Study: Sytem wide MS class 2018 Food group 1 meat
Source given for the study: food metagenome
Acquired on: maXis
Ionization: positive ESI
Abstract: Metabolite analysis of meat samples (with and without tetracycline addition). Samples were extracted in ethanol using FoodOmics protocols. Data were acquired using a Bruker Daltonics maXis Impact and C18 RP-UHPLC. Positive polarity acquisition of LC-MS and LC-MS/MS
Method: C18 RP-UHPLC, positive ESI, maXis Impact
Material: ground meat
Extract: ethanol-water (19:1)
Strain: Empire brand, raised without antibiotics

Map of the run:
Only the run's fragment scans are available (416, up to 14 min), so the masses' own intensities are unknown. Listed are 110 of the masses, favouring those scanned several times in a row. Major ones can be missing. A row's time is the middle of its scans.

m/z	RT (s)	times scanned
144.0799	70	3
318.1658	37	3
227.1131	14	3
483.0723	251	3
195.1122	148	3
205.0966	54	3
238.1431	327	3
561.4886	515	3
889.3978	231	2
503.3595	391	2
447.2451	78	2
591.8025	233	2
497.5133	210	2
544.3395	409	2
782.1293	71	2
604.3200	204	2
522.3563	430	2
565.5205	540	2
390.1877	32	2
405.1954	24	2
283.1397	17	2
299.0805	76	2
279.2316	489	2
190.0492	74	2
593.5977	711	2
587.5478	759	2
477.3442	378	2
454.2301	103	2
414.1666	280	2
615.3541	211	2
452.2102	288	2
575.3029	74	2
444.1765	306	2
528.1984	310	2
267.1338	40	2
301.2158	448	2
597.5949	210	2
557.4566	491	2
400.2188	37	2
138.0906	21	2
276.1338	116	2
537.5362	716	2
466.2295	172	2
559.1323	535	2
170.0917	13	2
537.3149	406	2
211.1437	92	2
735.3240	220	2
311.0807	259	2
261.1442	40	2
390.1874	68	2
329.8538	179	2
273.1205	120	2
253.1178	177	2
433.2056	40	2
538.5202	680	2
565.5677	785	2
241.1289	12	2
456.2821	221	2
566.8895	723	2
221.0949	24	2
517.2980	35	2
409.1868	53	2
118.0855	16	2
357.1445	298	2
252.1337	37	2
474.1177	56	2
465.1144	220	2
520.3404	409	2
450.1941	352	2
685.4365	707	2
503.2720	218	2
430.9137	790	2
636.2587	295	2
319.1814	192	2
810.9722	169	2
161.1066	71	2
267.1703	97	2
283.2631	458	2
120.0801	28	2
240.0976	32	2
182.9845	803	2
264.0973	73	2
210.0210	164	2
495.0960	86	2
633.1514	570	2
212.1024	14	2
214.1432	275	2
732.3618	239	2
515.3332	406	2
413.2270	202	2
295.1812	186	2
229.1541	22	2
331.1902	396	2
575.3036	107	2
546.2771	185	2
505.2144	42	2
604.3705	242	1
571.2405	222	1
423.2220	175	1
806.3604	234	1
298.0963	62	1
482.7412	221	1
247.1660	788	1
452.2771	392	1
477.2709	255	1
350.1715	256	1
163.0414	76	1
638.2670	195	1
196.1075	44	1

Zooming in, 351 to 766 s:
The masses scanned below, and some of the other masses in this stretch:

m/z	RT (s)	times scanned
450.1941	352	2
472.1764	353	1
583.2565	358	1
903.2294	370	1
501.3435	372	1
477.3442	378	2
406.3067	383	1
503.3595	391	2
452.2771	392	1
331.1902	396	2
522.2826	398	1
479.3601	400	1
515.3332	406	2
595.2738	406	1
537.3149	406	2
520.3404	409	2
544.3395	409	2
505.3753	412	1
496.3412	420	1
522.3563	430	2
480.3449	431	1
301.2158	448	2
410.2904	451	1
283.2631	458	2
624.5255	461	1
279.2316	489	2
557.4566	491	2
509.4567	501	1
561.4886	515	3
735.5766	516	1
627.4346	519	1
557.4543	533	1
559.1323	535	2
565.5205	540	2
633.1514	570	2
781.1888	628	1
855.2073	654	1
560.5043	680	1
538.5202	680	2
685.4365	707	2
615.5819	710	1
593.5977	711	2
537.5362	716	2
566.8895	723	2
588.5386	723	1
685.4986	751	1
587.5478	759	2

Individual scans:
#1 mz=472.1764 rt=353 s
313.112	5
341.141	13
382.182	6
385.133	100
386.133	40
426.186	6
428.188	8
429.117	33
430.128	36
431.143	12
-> Ion formula probably C23H31NNaO6S+. Another ion of the same compound would help confirm this. Estimated probability 0.71.
Peak assignments:
- 341.141 C17H25O5S+
- 426.186 C22H29NNaO6+ (CH2S lost)
- 428.188 C22H31NNaO4S+ (CO2 lost)
- 430.128 C20H25NNaO6S+ (C3H6 lost)

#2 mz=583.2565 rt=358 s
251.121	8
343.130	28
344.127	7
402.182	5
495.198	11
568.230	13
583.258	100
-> Ion formula probably C33H35N4O6+. Estimated probability 0.62.
Peak assignments:
- 251.121 C9H19N2O6+
- 344.127 C22H18NO3+
- 495.198 C29H27N4O4+ (C4H8O2 lost)
- 583.258 C33H35N4O6+ (precursor)
Structure candidates for C33H34N4O6 [M+H]+, most likely first:
- C=CC1=C(C)C(=O)NC1=Cc1[nH]c(C=c2[nH]c(=CC3=NC(=O)C(C)=C3CCC(=O)O)c(CCC(=O)O)c2C)c(C=C)c1C (17%)
- C=CC1=C(C)C(=O)NC1=CC1=NC2=Cc3c(C)c(CCC(=O)O)c(C=C4NC(=O)C(C)=C4CCC(=O)O)n3CCC2=C1C (9%)
- C=CC1=C(C)C(=Cc2[nH]c(C=c3[nH]c(=CC4=NC(=O)C(C)=C4CCC(=O)O)c(CCC(=O)O)c3C)c(C)c2C=C)NC1=O (in silico) (3%)
- something else (71%)

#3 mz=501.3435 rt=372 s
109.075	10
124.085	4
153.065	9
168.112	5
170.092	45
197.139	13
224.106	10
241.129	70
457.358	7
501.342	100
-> Ion C28H45N4O4+, likely [M+H]+ of C28H44N4O4; structure open. Estimated probability 0.97.
Peak assignments:
- 109.075 C6H9N2+
- 124.085 C6H10N3+
- 153.065 C7H9N2O2+
- 168.112 C8H14N3O+
- 170.092 C7H12N3O2+
- 197.139 C9H17N4O+
- 224.106 C15H14NO+
- 241.129 C10H17N4O3+
- 501.342 C28H45N4O4+ (precursor)
Structure candidates for C28H44N4O4 [M+H]+, most likely first:
- CCC=CCC=CCC=CCCCCCCCC(=O)NCCC(=O)NC(Cc1cncn1C)C(=O)O (in silico) (23%)
- something else (77%)

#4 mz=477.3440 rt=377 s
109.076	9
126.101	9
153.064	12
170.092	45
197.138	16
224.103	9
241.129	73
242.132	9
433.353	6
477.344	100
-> Ion C26H45N4O4+, likely [M+H]+ of C26H44N4O4; structure open. Estimated probability 0.94.
Peak assignments:
- 109.076 C6H9N2+
- 126.101 C6H12N3+
- 153.064 C7H9N2O2+
- 170.092 C7H12N3O2+
- 197.138 C9H17N4O+
- 241.129 C10H17N4O3+
- 433.353 C25H45N4O2+ (CO2 lost)
- 477.344 C26H45N4O4+ (precursor)
Structure candidates for C26H44N4O4 [M+H]+, most likely first:
- CCCCCCC=CCCCCCCCC(=O)NCCC(=O)NC(Cc1cncn1C)C(=O)O (in silico) (22%)
- something else (78%)

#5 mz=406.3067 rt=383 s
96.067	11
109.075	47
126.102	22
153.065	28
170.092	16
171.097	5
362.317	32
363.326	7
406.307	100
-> Ion C23H40N3O3+, likely [M+H]+ of C23H39N3O3; structure open. Estimated probability 0.97. Likely class: Carboxylic acids and derivatives.
Peak assignments:
- 109.075 C6H9N2+
- 126.102 C6H12N3+
- 153.065 C7H9N2O2+
- 170.092 C7H12N3O2+
- 362.317 C22H40N3O+ (CO2 lost)
- 406.307 C23H40N3O3+ (precursor)

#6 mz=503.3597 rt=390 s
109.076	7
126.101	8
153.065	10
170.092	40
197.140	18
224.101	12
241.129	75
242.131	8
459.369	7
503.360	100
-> Ion C28H47N4O4+, likely [M+H]+ of C28H46N4O4; structure open. Estimated probability 0.94.
Peak assignments:
- 109.076 C6H9N2+
- 126.101 C6H12N3+
- 153.065 C7H9N2O2+
- 170.092 C7H12N3O2+
- 197.140 C9H17N4O+
- 224.101 C10H14N3O3+
- 241.129 C10H17N4O3+
- 459.369 C27H47N4O2+ (CO2 lost)
- 503.360 C28H47N4O4+ (precursor)
Structure candidates for C28H46N4O4 [M+H]+, most likely first:
- CCCCCC=CCC=CCCCCCCCC(=O)NCCC(=O)NC(Cc1cncn1C)C(=O)O (in silico) (22%)
- something else (78%)

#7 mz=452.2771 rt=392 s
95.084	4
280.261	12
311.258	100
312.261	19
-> Ion C21H43NO7P+, likely [M+H]+ of C21H42NO7P; structure open. Estimated probability 0.99.
Peak assignments:
- 280.261 C18H34NO+
- 311.258 C19H35O3+

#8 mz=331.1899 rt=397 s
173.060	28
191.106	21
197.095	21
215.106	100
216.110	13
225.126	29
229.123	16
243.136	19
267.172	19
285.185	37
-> carnosol, C20H26O4, [M+H]+, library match (level 2). SMILES CC(C)c1cc2c(c(O)c1O)C13CCCC(C)(C)C1CC2OC3=O.
Peak assignments:
- 173.060 C11H9O2+
- 191.106 C12H15O2+
- 197.095 C14H13O+
- 215.106 C14H15O2+
- 225.126 C16H17O+
- 229.123 C15H17O2+
- 243.136 C16H19O2+ (C4H8O2 lost)
- 267.172 C19H23O+ (CH2O2 + H2O lost)
- 285.185 C19H25O2+ (CH2O2 lost)

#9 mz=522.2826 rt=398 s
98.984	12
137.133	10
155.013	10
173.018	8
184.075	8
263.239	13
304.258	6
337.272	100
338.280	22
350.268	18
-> Probably LPS 18:2, C24H44NO9P, as [M+H]+. Estimated probability 0.70.
Peak assignments:
- 98.984 H4O4P+
- 137.133 C10H17+
- 173.018 C3H10O6P+
- 184.075 C12H10NO+
- 337.272 C21H37O3+
- 338.280 C17H41NO3P+
- 350.268 C21H36NO3+

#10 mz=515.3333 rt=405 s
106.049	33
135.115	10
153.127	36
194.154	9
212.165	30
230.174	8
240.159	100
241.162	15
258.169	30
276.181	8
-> Composition C26H47N2O8+; not identified further. Estimated probability 1.00.
Peak assignments:
- 106.049 C3H8NO3+
- 135.115 C10H15+
- 153.127 C10H17O+
- 194.154 C12H20NO+
- 212.165 C12H22NO2+
- 230.174 C12H24NO3+
- 240.159 C13H22NO3+
- 258.169 C13H24NO4+
- 276.181 C13H26NO5+

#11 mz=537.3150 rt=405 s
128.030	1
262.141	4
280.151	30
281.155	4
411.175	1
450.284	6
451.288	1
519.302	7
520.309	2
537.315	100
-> Composition C26H46N2NaO8+; not identified further. Estimated probability 0.99.
Peak assignments:
- 128.030 C3H7NNaO3+
- 519.302 C26H44N2NaO7+ (H2O lost)
- 537.315 C26H46N2NaO8+ (precursor)

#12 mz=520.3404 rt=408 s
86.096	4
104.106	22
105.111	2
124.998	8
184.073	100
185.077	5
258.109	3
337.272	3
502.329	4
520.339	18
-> Fragments are those of a lysophosphatidylcholine. Mass fits LPC 18:2, C26H50NO7P, as [M+H]+.
Peak assignments:
- 86.096 C5H12N+
- 104.106 C5H14NO+
- 124.998 C2H6O4P+
- 520.339 C26H51NO7P+ (precursor)

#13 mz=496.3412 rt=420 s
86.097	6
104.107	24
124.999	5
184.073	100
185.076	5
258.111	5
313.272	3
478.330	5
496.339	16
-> Fragments are those of a lysophosphatidylcholine. Mass fits LPC 16:0, C24H50NO7P, as [M+H]+.
Peak assignments:
- 86.097 C5H12N+
- 104.107 C5H14NO+
- 124.999 C2H6O4P+
- 478.330 C24H49NO6P+ (H2O lost)
- 496.339 C24H51NO7P+ (precursor)

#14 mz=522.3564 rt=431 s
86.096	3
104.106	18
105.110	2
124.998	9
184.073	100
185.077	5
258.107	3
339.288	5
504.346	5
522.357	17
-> Fragments are those of a lysophosphatidylcholine. Mass fits LPC 18:1, C26H52NO7P, as [M+H]+.
Peak assignments:
- 104.106 C5H14NO+
- 124.998 C2H6O4P+
- 184.073 C5H15NO4P+
- 339.288 C21H39O3+
- 504.346 C26H51NO6P+ (H2O lost)
- 522.357 C26H53NO7P+ (precursor)

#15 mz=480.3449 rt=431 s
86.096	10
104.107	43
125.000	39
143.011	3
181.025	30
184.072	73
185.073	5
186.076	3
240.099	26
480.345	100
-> Composition C24H51NO6P+; not identified further. Estimated probability 1.00.
Peak assignments:
- 86.096 C5H12N+
- 104.107 C5H14NO+
- 125.000 C2H6O4P+
- 181.025 C5H10O5P+
- 184.072 C5H15NO4P+
- 480.345 C24H51NO6P+ (precursor)

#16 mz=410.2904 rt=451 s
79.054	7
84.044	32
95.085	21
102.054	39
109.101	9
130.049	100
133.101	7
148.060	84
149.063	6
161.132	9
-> Ion C23H40NO5+, likely [M+H]+ of C23H39NO5; structure open. Estimated probability 0.98.
Peak assignments:
- 79.054 C6H7+
- 84.044 C4H6NO+
- 95.085 C7H11+
- 102.054 C4H8NO2+
- 109.101 C8H13+
- 130.049 C5H8NO3+
- 133.101 C10H13+
- 148.060 C5H10NO4+
- 161.132 C12H17+

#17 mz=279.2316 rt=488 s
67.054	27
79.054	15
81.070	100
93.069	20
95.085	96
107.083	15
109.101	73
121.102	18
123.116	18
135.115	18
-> C18H30O2, seen as [M+H]+: FA 18:3.
Peak assignments:
- 67.054 C5H7+
- 79.054 C6H7+
- 81.070 C6H9+
- 93.069 C7H9+
- 95.085 C7H11+
- 107.083 C8H11+
- 109.101 C8H13+
- 121.102 C9H13+
- 123.116 C9H15+
- 135.115 C10H15+

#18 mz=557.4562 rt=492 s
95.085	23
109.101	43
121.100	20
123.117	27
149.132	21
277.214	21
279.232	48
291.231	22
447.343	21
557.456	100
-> Comes out with scan 17, and the two masses fit one molecule, C18H30O2, as [M+H]+ there and [2M+H]+ here. The ion is then C36H61O4+.
Peak assignments:
- 95.085 C7H11+
- 109.101 C8H13+
- 121.100 C9H13+
- 123.117 C9H15+
- 149.132 C11H17+
- 277.214 C18H29O2+
- 279.232 C18H31O2+
- 291.231 C19H31O2+
- 447.343 C28H47O4+
- 557.456 C36H61O4+ (precursor)

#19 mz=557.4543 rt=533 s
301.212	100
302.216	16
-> Likely siloxane background ion. A better scan would help confirm this. Estimated probability 0.93.

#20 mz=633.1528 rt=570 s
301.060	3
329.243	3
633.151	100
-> Likely siloxane background ion. A better scan would help confirm this. Estimated probability 0.93.

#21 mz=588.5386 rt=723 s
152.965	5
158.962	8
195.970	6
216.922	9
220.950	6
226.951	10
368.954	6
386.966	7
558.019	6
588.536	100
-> Composition C36H71NNaO3+; not identified further. Another ion of the same compound would help confirm this.

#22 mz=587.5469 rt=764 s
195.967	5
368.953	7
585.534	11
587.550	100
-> Likely inorganic or metal-containing ion. A better scan would help confirm this. Estimated probability 0.78.

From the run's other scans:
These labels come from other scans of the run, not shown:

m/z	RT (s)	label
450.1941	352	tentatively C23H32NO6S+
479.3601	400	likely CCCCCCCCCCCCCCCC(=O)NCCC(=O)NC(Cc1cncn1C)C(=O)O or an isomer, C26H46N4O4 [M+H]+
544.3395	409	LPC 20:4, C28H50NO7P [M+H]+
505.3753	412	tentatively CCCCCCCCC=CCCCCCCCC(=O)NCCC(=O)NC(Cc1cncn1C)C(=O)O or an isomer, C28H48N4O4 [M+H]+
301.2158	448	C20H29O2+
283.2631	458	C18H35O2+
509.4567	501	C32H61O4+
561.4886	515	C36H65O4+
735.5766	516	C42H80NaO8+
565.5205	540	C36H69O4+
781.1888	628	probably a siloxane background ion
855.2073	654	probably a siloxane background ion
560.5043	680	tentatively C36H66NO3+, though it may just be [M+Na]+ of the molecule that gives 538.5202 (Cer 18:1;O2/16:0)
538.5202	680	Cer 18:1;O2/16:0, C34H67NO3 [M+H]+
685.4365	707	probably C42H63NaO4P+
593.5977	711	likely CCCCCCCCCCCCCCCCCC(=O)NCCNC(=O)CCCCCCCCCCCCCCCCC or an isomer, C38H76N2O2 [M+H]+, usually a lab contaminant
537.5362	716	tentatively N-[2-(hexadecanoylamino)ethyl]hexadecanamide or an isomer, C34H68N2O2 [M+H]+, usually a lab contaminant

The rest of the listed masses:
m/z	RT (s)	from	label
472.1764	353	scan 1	tentatively C23H31NNaO6S+
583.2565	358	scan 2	tentatively C33H35N4O6+
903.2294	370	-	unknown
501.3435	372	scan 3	probably C28H44N4O4 [M+H]+
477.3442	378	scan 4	probably C26H44N4O4 [M+H]+
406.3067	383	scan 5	probably C23H39N3O3 [M+H]+
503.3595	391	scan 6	probably C28H46N4O4 [M+H]+
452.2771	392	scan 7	probably C21H42NO7P [M+H]+
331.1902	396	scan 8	putatively carnosol, C20H26O4 [M+H]+
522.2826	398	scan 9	likely LPS 18:2, C24H44NO9P [M+H]+
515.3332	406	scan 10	C26H47N2O8+
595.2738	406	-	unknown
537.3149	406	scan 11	C26H46N2NaO8+
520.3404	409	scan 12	LPC 18:2, C26H50NO7P [M+H]+
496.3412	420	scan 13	LPC 16:0, C24H50NO7P [M+H]+
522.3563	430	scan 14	LPC 18:1, C26H52NO7P [M+H]+
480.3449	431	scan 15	C24H51NO6P+
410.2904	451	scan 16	probably C23H39NO5 [M+H]+
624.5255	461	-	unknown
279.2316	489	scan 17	putatively FA 18:3, C18H30O2 [M+H]+
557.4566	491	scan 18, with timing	probably [2M+H]+ of the molecule that gives 279.2316 (putatively FA 18:3)
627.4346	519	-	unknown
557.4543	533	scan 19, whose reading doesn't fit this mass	unknown
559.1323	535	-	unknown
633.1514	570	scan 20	probably a siloxane background ion
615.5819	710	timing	probably [M+Na]+ of the molecule that gives 593.5977 (C38H76N2O2), usually a lab contaminant
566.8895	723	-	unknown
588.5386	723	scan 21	probably C36H71NNaO3+
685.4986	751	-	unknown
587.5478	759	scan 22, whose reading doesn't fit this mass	unknown

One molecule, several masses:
- At 489 s, 2 masses probably come from one molecule, putatively FA 18:3 (C18H30O2): 279.2316 [M+H]+ and 557.4566 [2M+H]+.
- At 711 s, 2 masses probably come from one molecule, likely CCCCCCCCCCCCCCCCCC(=O)NCCNC(=O)CCCCCCCCCCCCCCCCC or an isomer (C38H76N2O2), usually a lab contaminant: 593.5977 [M+H]+ and 615.5819 [M+Na]+.